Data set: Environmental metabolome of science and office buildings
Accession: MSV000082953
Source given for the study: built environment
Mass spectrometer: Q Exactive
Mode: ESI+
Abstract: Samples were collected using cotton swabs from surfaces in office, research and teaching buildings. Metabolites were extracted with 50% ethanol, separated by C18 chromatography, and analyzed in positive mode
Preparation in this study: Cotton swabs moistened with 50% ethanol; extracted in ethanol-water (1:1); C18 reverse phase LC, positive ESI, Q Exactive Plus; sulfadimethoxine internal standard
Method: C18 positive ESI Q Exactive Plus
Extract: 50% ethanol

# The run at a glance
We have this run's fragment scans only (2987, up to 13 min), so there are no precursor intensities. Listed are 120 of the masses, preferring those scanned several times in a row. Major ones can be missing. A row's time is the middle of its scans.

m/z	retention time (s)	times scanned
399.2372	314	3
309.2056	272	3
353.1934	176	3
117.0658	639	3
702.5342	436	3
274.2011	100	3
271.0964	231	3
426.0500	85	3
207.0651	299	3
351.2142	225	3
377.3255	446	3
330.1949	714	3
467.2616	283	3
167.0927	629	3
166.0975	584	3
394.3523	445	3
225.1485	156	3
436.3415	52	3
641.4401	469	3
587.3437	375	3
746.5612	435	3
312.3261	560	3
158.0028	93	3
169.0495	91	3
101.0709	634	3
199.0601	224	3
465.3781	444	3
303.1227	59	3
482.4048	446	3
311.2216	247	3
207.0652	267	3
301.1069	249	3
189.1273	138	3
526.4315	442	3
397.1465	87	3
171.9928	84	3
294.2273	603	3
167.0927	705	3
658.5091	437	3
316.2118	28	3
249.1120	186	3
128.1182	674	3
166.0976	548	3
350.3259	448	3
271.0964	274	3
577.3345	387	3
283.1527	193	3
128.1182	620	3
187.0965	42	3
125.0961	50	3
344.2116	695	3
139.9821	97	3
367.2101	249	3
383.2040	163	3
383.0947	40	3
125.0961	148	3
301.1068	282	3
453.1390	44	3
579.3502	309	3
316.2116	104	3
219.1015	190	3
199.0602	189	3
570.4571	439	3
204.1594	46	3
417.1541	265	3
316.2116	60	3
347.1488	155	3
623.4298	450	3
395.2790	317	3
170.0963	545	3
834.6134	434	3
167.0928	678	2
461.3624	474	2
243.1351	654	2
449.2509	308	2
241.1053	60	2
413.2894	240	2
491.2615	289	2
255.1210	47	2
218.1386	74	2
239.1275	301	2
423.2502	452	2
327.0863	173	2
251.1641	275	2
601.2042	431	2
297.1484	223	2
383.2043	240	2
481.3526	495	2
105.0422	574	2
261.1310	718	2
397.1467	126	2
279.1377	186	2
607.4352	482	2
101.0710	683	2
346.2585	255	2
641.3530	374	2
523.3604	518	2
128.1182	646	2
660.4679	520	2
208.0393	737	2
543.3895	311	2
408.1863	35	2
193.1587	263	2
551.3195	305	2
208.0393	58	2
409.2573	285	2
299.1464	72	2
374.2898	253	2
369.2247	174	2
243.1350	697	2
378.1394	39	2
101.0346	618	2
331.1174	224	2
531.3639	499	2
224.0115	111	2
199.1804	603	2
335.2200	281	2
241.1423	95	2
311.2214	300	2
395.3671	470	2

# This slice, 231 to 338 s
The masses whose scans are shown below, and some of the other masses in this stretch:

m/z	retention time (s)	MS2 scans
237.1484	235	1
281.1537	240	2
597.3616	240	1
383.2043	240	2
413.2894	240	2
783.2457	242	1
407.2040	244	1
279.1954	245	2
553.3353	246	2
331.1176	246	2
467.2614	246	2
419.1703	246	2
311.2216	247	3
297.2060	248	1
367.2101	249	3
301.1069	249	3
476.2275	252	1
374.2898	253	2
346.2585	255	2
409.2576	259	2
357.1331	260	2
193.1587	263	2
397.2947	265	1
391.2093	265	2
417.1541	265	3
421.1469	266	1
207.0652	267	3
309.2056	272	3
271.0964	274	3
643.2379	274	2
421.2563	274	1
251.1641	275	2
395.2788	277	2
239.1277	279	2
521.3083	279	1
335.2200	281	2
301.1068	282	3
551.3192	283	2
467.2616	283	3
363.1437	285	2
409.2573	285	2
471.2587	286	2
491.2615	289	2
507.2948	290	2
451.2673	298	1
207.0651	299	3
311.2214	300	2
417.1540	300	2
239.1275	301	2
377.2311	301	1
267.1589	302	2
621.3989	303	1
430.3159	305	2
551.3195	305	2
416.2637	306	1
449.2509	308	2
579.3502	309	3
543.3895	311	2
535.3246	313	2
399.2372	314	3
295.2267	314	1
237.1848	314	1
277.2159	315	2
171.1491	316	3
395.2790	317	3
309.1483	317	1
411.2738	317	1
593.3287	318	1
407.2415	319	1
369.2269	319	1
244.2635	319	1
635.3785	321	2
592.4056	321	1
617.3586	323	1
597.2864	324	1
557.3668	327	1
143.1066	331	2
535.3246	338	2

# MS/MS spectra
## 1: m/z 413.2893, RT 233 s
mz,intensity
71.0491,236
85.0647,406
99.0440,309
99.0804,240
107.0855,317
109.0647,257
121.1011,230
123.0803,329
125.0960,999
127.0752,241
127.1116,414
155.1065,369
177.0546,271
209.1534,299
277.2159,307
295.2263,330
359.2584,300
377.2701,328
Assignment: Ion formula probably C23H41O6+.
Peak assignments:
71.0491 C4H7O+
85.0647 C5H9O+
99.0440 C5H7O2+
99.0804 C6H11O+
107.0855 C8H11+
109.0647 C7H9O+
123.0803 C8H11O+
127.0752 C7H11O2+
127.1116 C8H15O+
155.1065 C9H15O2+
177.0546 C10H9O3+
209.1534 C13H21O2+
277.2159 C18H29O2+
295.2263 C18H31O3+
359.2584 C23H35O3+

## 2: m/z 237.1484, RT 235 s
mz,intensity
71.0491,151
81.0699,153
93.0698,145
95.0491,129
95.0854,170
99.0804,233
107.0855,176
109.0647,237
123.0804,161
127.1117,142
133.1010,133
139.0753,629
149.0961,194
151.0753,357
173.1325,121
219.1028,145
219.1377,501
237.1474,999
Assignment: Ion formula C14H21O3+; adduct and structure open.
Peak assignments:
71.0491 C4H7O+
81.0699 C6H9+
93.0698 C7H9+
95.0491 C6H7O+
95.0854 C7H11+
99.0804 C6H11O+
107.0855 C8H11+
109.0647 C7H9O+
123.0804 C8H11O+
127.1117 C8H15O+
133.1010 C10H13+
139.0753 C8H11O2+
149.0961 C10H13O+
151.0753 C9H11O2+
173.1325 C13H17+
219.1377 C14H19O2+
237.1474 precursor

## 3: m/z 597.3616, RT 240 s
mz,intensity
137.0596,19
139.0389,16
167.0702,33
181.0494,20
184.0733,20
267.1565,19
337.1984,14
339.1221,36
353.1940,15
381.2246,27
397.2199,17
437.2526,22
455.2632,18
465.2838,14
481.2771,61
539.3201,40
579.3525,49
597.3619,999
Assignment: By mass alone: 167.0702 C9H11O3+, 139.0389 C7H7O3+, 137.0596 C8H9O2+. Tentative formulas, best first: C31H50N4NaO6+, score 0.20.

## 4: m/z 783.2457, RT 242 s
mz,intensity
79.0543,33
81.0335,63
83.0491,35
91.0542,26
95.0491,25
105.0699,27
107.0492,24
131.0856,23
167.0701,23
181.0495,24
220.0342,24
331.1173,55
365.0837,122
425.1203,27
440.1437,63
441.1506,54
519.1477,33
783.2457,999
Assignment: Ion C37H44NaO17+, likely [M+Na]+ of C37H44O17; structure open.
Possible structures for C37H44O17 [M+Na]+ (probability):
COc1cc(C(=O)OCC2OC(Oc3c(OC)cc(C4OCC5C(c6cc(OC)c(O)c(OC)c6)OCC45)cc3OC)C(O)C(O)C2O)cc(OC)c1O (in silico), p=0.18
none of these, p=0.82
Peak assignments:
79.0543 C6H7+
81.0335 C5H5O+
83.0491 C5H7O+
91.0542 C7H7+
95.0491 C6H7O+
105.0699 C8H9+
107.0492 C7H7O+
131.0856 C10H11+
167.0701 C9H11O3+
181.0495 C9H9O4+
220.0342 C9H9NaO5+•
331.1173 C18H19O6+
365.0837 C15H18NaO9+
425.1203 C21H22NaO8+
440.1437 C22H25NaO8+•
441.1506 C22H26NaO8+
783.2457 precursor

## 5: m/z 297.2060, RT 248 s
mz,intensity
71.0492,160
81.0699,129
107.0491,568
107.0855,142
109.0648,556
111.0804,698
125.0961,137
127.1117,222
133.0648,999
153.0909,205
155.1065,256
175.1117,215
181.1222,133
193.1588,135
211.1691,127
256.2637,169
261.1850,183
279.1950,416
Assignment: Ion formula probably C17H29O4+.
Peak assignments:
71.0492 C4H7O+
81.0699 C6H9+
107.0491 C7H7O+
107.0855 C8H11+
109.0648 C7H9O+
111.0804 C7H11O+
127.1117 C8H15O+
133.0648 C9H9O+
153.0909 C9H13O2+
155.1065 C9H15O2+
181.1222 C11H17O2+
193.1588 C13H21O+
211.1691 C13H23O2+
261.1850 C17H25O2+
279.1950 C17H27O3+

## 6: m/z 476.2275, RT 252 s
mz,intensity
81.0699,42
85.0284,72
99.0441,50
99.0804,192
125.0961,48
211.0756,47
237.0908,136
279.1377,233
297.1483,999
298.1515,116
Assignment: Ion C25H34NO8+, likely [M+NH4]+ of C25H30O8; structure open.
Possible structures for C25H30O8 [M+NH4]+ (probability):
O=C1CCCCc2ccc(O)c(c2)-c2cc(ccc2OC2OC(CO)C(O)C(O)C2O)CC1, p=0.14
O=C1CCCCc2ccc(OC3OC(CO)C(O)C(O)C3O)c(c2)Oc2ccc(cc2)CC1, p=0.11
none of these, p=0.75
Peak assignments:
81.0699 C6H9+
85.0284 C4H5O2+
99.0441 C5H7O2+
99.0804 C6H11O+
211.0756 C14H11O2+
237.0908 C16H13O2+
279.1377 C19H19O2+
297.1483 C19H21O3+

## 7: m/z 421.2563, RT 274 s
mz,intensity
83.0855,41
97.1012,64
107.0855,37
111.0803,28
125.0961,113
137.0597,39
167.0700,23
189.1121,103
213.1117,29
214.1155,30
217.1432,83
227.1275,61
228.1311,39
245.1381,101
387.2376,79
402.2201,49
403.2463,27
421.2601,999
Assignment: Precursor loses H2O to 403.2463. By mass alone: 137.0597 C8H9O2+, 111.0803 C7H11O+, 107.0855 C8H11+, 97.1012 C7H13+, 83.0855 C6H11+. Tentative formulas, best first: C22H38NaO6+, score 0.18.

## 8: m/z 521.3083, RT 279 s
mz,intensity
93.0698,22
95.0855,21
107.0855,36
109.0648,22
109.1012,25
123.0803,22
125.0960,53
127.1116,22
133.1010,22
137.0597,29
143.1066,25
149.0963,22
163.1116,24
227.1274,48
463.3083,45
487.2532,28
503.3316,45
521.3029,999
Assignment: By mass alone: 163.1116 C11H15O+, 149.0963 C10H13O+, 143.1066 C8H15O2+, 137.0597 C8H9O2+, 133.1010 C10H13+, 127.1116 C8H15O+, 123.0803 C8H11O+, 109.1012 C8H13+, 109.0648 C7H9O+, 107.0855 C8H11+, 95.0855 C7H11+, 93.0698 C7H9+.

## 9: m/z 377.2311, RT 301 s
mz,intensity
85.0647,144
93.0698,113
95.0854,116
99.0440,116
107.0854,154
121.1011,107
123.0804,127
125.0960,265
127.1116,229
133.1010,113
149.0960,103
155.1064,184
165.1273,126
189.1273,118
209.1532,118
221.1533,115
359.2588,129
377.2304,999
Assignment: Ion formula probably C22H33O5+.
Peak assignments:
85.0647 C5H9O+
93.0698 C7H9+
95.0854 C7H11+
99.0440 C5H7O2+
107.0854 C8H11+
123.0804 C8H11O+
127.1116 C8H15O+
133.1010 C10H13+
149.0960 C10H13O+
155.1064 C9H15O2+
165.1273 C11H17O+
189.1273 C13H17O+
209.1532 C13H21O2+
221.1533 C14H21O2+
377.2304 precursor

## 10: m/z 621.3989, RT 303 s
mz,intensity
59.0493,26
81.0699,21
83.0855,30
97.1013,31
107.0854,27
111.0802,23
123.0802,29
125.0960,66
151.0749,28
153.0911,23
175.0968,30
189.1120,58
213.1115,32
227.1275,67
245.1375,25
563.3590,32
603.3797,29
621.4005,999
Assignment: Tentative formulas, best first: C35H57O9+, score 0.77. The first would be C35H56O9 as [M+H]+. Assuming C35H57O9+: assigned ions: 563.3590 C32H51O8+, 245.1375 C12H21O5+, 227.1275 C12H19O4+, 213.1115 C11H17O4+, 189.1120 C9H17O4+, 175.0968 C8H15O4+, 153.0911 C9H13O2+, 151.0749 C9H11O2+, 123.0802 C8H11O+, 111.0802 C7H11O+, 107.0854 C8H11+, 97.1013 C7H13+, 83.0855 C6H11+, 81.0699 C6H9+, 59.0493 C3H7O+.

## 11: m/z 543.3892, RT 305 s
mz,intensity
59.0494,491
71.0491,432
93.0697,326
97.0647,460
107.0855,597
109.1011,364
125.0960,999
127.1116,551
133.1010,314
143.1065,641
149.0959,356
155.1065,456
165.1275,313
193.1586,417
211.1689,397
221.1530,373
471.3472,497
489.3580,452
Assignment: Ion formula probably C30H55O8+.
Possible structures for C30H54O8 [M+H]+ (probability):
CC(C)(O)C1CCC(C)(C2CCC(C)(C(O)CCC(O)C3(C)CCC(C4(C)CCC(C(C)(C)O)O4)O3)O2)O1, p=0.07
CC(C)(O)C1CCC(C)(C(O)CCC(C)(O)C2CCC3OC(C4(C)CCC(C(C)(C)O)O4)CCC3(C)O2)O1 (in silico), p=0.07
none of these, p=0.86
Peak assignments:
59.0494 C3H7O+
71.0491 C4H7O+
93.0697 C7H9+
97.0647 C6H9O+
107.0855 C8H11+
109.1011 C8H13+
127.1116 C8H15O+
133.1010 C10H13+
143.1065 C8H15O2+
149.0959 C10H13O+
155.1065 C9H15O2+
165.1275 C11H17O+
193.1586 C13H21O+
211.1689 C13H23O2+
221.1530 C14H21O2+
471.3472 C30H47O4+
489.3580 C30H49O5+

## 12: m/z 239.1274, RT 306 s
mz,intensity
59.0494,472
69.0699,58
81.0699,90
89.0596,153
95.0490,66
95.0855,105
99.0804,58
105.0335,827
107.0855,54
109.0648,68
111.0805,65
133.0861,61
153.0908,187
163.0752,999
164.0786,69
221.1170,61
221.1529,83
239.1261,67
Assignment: Ion C13H19O4+, likely [M+H]+ of C13H18O4; structure open.
Possible structures for C13H18O4 [M+H]+ (probability):
1-(2-hydroxypropoxy)propan-2-yl benzoate, CC(O)COCC(C)OC(=O)c1ccccc1, p=0.10
none of these, p=0.90
Peak assignments:
59.0494 C3H7O+
69.0699 C5H9+
81.0699 C6H9+
89.0596 C4H9O2+
95.0490 C6H7O+
95.0855 C7H11+
99.0804 C6H11O+
105.0335 C7H5O+
107.0855 C8H11+
109.0648 C7H9O+
111.0805 C7H11O+
133.0861 C6H13O3+
153.0908 C9H13O2+
163.0752 C10H11O2+
221.1170 C13H17O3+
239.1261 precursor

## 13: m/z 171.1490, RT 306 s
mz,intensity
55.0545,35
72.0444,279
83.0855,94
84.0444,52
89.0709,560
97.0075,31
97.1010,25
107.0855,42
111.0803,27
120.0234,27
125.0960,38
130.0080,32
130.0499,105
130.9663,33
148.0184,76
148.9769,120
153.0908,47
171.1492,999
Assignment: Ion C9H19N2O+, likely [M+H]+ of C9H18N2O; structure open.
Possible structures for C9H18N2O [M+H]+ (probability):
3-Cyclohexyl-1,1-dimethylurea, CN(C)C(=O)NC1CCCCC1, p=0.14
none of these, p=0.86
Peak assignments:
55.0545 C4H7+
72.0444 C3H6NO+
83.0855 C6H11+
84.0444 C4H6NO+
89.0709 C3H9N2O+
97.1010 C7H13+
107.0855 C8H11+
111.0803 C7H11O+
171.1492 precursor

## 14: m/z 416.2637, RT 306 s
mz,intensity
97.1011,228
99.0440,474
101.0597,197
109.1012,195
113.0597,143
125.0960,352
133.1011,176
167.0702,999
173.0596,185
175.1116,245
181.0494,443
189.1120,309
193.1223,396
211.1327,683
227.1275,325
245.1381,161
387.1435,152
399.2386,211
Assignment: Ion C21H38NO7+, likely [M+NH4]+ of C21H34O7; structure open.
Peak assignments:
97.1011 C7H13+
99.0440 C5H7O2+
101.0597 C5H9O2+
109.1012 C8H13+
113.0597 C6H9O2+
133.1011 C10H13+
167.0702 C9H11O3+
173.0596 C11H9O2+
175.1116 C12H15O+
181.0494 C9H9O4+
189.1120 C9H17O4+
193.1223 C12H17O2+
211.1327 C12H19O3+
227.1275 C12H19O4+
245.1381 C12H21O5+
399.2386 C21H35O7+

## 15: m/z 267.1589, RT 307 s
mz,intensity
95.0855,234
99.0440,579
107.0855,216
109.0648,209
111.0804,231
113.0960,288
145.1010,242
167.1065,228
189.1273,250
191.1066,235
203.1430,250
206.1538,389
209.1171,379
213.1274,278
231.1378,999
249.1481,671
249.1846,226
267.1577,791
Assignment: Ion formula C15H23O4+; adduct and structure open.
Peak assignments:
95.0855 C7H11+
99.0440 C5H7O2+
107.0855 C8H11+
109.0648 C7H9O+
111.0804 C7H11O+
113.0960 C7H13O+
145.1010 C11H13+
167.1065 C10H15O2+
189.1273 C13H17O+
191.1066 C12H15O2+
203.1430 C14H19O+
209.1171 C12H17O3+
213.1274 C15H17O+
231.1378 C15H19O2+
249.1481 C15H21O3+
267.1577 precursor

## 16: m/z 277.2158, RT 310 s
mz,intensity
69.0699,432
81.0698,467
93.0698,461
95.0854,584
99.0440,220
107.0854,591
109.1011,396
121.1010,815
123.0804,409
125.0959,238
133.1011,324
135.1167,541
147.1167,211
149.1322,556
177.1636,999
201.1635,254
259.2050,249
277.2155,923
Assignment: Ion formula C18H29O2+; adduct and structure open.
Peak assignments:
69.0699 C5H9+
81.0698 C6H9+
93.0698 C7H9+
95.0854 C7H11+
99.0440 C5H7O2+
107.0854 C8H11+
109.1011 C8H13+
123.0804 C8H11O+
133.1011 C10H13+
135.1167 C10H15+
147.1167 C11H15+
149.1322 C11H17+
177.1636 C13H21+
201.1635 C15H21+
259.2050 C18H27O+
277.2155 precursor

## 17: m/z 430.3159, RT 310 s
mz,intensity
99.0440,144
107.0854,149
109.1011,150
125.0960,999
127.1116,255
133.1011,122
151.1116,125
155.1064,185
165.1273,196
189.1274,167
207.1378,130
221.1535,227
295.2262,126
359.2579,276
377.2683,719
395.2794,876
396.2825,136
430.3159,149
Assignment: Ion C23H44NO6+, likely [M+NH4]+ of C23H40O6; structure open.
Peak assignments:
99.0440 C5H7O2+
107.0854 C8H11+
109.1011 C8H13+
127.1116 C8H15O+
133.1011 C10H13+
151.1116 C10H15O+
155.1064 C9H15O2+
165.1273 C11H17O+
189.1274 C13H17O+
207.1378 C13H19O2+
221.1535 C14H21O2+
295.2262 C18H31O3+
359.2579 C23H35O3+
377.2683 C23H37O4+
395.2794 C23H39O5+
430.3159 precursor

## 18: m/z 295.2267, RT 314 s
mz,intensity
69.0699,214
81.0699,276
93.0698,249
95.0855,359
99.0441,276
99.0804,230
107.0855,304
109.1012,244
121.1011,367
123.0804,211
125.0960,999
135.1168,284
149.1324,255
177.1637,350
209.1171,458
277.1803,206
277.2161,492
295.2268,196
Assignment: Ion formula C18H31O3+; adduct and structure open.
Peak assignments:
69.0699 C5H9+
81.0699 C6H9+
93.0698 C7H9+
95.0855 C7H11+
99.0441 C5H7O2+
99.0804 C6H11O+
107.0855 C8H11+
109.1012 C8H13+
123.0804 C8H11O+
135.1168 C10H15+
149.1324 C11H17+
177.1637 C13H21+
209.1171 C12H17O3+
277.2161 C18H29O2+
295.2268 precursor

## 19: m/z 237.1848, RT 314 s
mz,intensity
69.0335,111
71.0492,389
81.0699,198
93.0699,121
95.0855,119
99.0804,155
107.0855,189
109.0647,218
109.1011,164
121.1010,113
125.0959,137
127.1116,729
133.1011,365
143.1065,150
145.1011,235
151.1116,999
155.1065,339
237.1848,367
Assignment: Ion formula C15H25O2+; adduct and structure open.
Peak assignments:
69.0335 C4H5O+
71.0492 C4H7O+
81.0699 C6H9+
93.0699 C7H9+
95.0855 C7H11+
99.0804 C6H11O+
107.0855 C8H11+
109.0647 C7H9O+
109.1011 C8H13+
127.1116 C8H15O+
133.1011 C10H13+
143.1065 C8H15O2+
151.1116 C10H15O+
155.1065 C9H15O2+
237.1848 precursor

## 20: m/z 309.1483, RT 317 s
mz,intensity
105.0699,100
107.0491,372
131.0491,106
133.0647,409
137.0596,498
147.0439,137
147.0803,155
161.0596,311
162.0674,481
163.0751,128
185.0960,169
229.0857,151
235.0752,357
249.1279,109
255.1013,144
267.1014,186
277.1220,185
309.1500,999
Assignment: Ion formula C20H21O3+; adduct and structure open.
Peak assignments:
105.0699 C8H9+
107.0491 C7H7O+
131.0491 C9H7O+
133.0647 C9H9O+
137.0596 C8H9O2+
147.0439 C9H7O2+
147.0803 C10H11O+
161.0596 C10H9O2+
162.0674 C10H10O2+•
163.0751 C10H11O2+
185.0960 C13H13O+
229.0857 C14H13O3+
235.0752 C16H11O2+
249.1279 C18H17O+
255.1013 C16H15O3+
267.1014 C17H15O3+
277.1220 C19H17O2+
309.1500 precursor

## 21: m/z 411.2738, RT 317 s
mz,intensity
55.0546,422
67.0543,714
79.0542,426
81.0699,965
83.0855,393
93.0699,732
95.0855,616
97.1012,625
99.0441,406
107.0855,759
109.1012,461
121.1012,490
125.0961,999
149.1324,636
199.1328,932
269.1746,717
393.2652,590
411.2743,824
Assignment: Ion C23H39O6+, likely [M+H]+ of C23H38O6; structure open.
Peak assignments:
55.0546 C4H7+
67.0543 C5H7+
79.0542 C6H7+
81.0699 C6H9+
83.0855 C6H11+
93.0699 C7H9+
95.0855 C7H11+
97.1012 C7H13+
99.0441 C5H7O2+
107.0855 C8H11+
109.1012 C8H13+
149.1324 C11H17+
199.1328 C11H19O3+
269.1746 C15H25O4+
411.2743 precursor

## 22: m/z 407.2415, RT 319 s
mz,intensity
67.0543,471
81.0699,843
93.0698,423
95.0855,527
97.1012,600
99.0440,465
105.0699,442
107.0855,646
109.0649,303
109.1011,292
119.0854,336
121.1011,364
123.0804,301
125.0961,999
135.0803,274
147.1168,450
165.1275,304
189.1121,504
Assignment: Ion formula probably C23H35O6+. This scan alone may not settle the call.
Peak assignments:
67.0543 C5H7+
81.0699 C6H9+
93.0698 C7H9+
95.0855 C7H11+
97.1012 C7H13+
99.0440 C5H7O2+
105.0699 C8H9+
107.0855 C8H11+
109.0649 C7H9O+
109.1011 C8H13+
119.0854 C9H11+
123.0804 C8H11O+
135.0803 C9H11O+
147.1168 C11H15+
165.1275 C11H17O+
189.1121 C9H17O4+

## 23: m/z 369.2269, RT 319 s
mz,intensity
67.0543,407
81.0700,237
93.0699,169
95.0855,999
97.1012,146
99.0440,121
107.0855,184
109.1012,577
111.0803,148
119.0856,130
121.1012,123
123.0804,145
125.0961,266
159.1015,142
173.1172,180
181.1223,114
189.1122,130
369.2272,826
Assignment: Ion formula probably C20H33O6+.
Peak assignments:
67.0543 C5H7+
81.0700 C6H9+
93.0699 C7H9+
95.0855 C7H11+
97.1012 C7H13+
99.0440 C5H7O2+
107.0855 C8H11+
109.1012 C8H13+
111.0803 C7H11O+
119.0856 C9H11+
123.0804 C8H11O+
159.1015 C8H15O3+
173.1172 C9H17O3+
181.1223 C11H17O2+
189.1122 C9H17O4+
369.2272 precursor

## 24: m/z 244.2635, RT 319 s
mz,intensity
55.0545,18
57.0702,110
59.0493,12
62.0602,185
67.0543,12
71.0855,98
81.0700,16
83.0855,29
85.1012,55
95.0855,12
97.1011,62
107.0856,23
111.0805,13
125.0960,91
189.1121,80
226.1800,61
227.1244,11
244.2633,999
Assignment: Ion C15H34NO+, likely [M+H]+ of C15H33NO; structure open.
Possible structures for C15H33NO [M+H]+ (probability):
2-(tridecan-2-ylamino)ethanol, CCCCCCCCCCCC(C)NCCO, p=0.23
none of these, p=0.77
Peak assignments:
55.0545 C4H7+
57.0702 C4H9+
59.0493 C3H7O+
62.0602 C2H8NO+
67.0543 C5H7+
71.0855 C5H11+
81.0700 C6H9+
83.0855 C6H11+
85.1012 C6H13+
95.0855 C7H11+
97.1011 C7H13+
244.2633 precursor

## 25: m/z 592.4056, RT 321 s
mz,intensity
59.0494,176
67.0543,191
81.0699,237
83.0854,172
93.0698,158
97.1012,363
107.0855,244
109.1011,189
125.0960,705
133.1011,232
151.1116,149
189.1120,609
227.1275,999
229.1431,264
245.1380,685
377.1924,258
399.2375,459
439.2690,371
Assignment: Ion formula probably C30H58NO10+. This ion alone may not settle the call.
Peak assignments:
59.0494 C3H7O+
67.0543 C5H7+
81.0699 C6H9+
83.0854 C6H11+
93.0698 C7H9+
97.1012 C7H13+
107.0855 C8H11+
109.1011 C8H13+
133.1011 C10H13+
151.1116 C10H15O+
189.1120 C9H17O4+
227.1275 C12H19O4+
229.1431 C12H21O4+
245.1380 C12H21O5+

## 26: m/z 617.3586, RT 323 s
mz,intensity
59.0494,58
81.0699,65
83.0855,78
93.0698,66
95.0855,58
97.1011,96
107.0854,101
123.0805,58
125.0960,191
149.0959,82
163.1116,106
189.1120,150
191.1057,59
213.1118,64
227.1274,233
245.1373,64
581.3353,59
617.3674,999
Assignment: By mass alone: 163.1116 C11H15O+, 149.0959 C10H13O+, 123.0805 C8H11O+, 107.0854 C8H11+, 97.1011 C7H13+, 95.0855 C7H11+, 93.0698 C7H9+, 83.0855 C6H11+, 81.0699 C6H9+, 59.0494 C3H7O+. Tentative formulas, best first: C37H49N2O6+, score 0.21.

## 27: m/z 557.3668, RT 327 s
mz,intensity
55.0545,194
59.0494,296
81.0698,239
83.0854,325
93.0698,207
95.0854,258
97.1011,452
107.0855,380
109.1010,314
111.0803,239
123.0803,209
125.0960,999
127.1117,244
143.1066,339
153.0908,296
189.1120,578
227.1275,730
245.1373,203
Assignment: Ion C30H53O9+, likely [M+H]+ of C30H52O9; structure open.
Peak assignments:
55.0545 C4H7+
59.0494 C3H7O+
81.0698 C6H9+
83.0854 C6H11+
93.0698 C7H9+
95.0854 C7H11+
97.1011 C7H13+
107.0855 C8H11+
109.1010 C8H13+
111.0803 C7H11O+
123.0803 C8H11O+
127.1117 C8H15O+
143.1066 C8H15O2+
153.0908 C9H13O2+
189.1120 C9H17O4+
227.1275 C12H19O4+
245.1373 C12H21O5+

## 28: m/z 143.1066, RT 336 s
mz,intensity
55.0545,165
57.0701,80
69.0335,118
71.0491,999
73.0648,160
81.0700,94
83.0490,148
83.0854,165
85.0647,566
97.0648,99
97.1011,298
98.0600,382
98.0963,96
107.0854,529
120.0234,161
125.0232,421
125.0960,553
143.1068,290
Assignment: Ion formula C8H15O2+; adduct and structure open.
Peak assignments:
55.0545 C4H7+
57.0701 C4H9+
69.0335 C4H5O+
71.0491 C4H7O+
73.0648 C4H9O+
81.0700 C6H9+
83.0490 C5H7O+
83.0854 C6H11+
85.0647 C5H9O+
97.0648 C6H9O+
97.1011 C7H13+
107.0854 C8H11+
143.1068 precursor

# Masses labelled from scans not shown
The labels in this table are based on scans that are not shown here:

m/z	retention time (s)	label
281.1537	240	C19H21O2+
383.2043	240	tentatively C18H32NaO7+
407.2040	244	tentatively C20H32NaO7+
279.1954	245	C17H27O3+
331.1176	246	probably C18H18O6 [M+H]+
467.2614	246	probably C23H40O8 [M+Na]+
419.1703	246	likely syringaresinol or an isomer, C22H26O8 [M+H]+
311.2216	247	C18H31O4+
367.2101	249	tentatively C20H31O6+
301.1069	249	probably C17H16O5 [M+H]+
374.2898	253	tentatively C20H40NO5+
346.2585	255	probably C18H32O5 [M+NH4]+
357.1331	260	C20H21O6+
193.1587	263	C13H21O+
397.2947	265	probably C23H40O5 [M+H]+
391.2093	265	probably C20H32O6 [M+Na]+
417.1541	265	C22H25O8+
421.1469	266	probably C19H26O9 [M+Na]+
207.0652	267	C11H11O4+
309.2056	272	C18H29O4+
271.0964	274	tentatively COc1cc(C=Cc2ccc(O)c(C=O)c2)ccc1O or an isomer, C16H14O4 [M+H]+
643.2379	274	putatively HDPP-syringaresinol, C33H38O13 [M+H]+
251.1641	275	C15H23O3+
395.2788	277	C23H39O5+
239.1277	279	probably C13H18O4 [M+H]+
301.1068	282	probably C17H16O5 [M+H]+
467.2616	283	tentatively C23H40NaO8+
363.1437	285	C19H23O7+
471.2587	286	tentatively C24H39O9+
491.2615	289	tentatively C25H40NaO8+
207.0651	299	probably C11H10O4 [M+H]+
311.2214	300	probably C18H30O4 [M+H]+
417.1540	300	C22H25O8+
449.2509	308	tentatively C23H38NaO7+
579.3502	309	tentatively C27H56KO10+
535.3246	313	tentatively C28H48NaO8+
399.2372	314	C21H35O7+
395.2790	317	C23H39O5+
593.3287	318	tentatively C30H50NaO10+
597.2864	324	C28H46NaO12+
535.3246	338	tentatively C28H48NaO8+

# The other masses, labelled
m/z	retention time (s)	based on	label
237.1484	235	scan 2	C14H21O3+
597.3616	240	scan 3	not assigned
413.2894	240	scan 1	tentatively C23H41O6+
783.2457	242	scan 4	probably C37H44O17 [M+Na]+
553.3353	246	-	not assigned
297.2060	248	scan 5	tentatively C17H29O4+
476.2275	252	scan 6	probably C25H30O8 [M+NH4]+
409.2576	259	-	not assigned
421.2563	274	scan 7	not assigned
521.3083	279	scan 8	not assigned
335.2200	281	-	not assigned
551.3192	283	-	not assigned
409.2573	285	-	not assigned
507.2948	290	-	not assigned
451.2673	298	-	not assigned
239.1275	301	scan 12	probably C13H18O4 [M+H]+
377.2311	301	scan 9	tentatively C22H33O5+
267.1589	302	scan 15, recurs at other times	C15H23O4+ (perhaps background, or a peak's tail)
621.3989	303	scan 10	not assigned
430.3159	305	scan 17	probably C23H40O6 [M+NH4]+
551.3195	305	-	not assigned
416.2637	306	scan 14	probably C21H34O7 [M+NH4]+
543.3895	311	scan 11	tentatively C30H55O8+
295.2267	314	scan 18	C18H31O3+
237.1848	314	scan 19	C15H25O2+
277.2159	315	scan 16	C18H29O2+
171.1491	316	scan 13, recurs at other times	probably C9H18N2O [M+H]+ (perhaps background, or a peak's tail)
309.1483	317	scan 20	C20H21O3+
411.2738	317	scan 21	probably C23H38O6 [M+H]+
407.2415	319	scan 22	tentatively C23H35O6+
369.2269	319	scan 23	tentatively C20H33O6+
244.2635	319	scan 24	probably C15H33NO [M+H]+
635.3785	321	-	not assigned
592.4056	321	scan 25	tentatively C30H58NO10+
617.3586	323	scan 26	not assigned
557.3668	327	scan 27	probably C30H52O9 [M+H]+
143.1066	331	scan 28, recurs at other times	C8H15O2+ (perhaps background, or a peak's tail)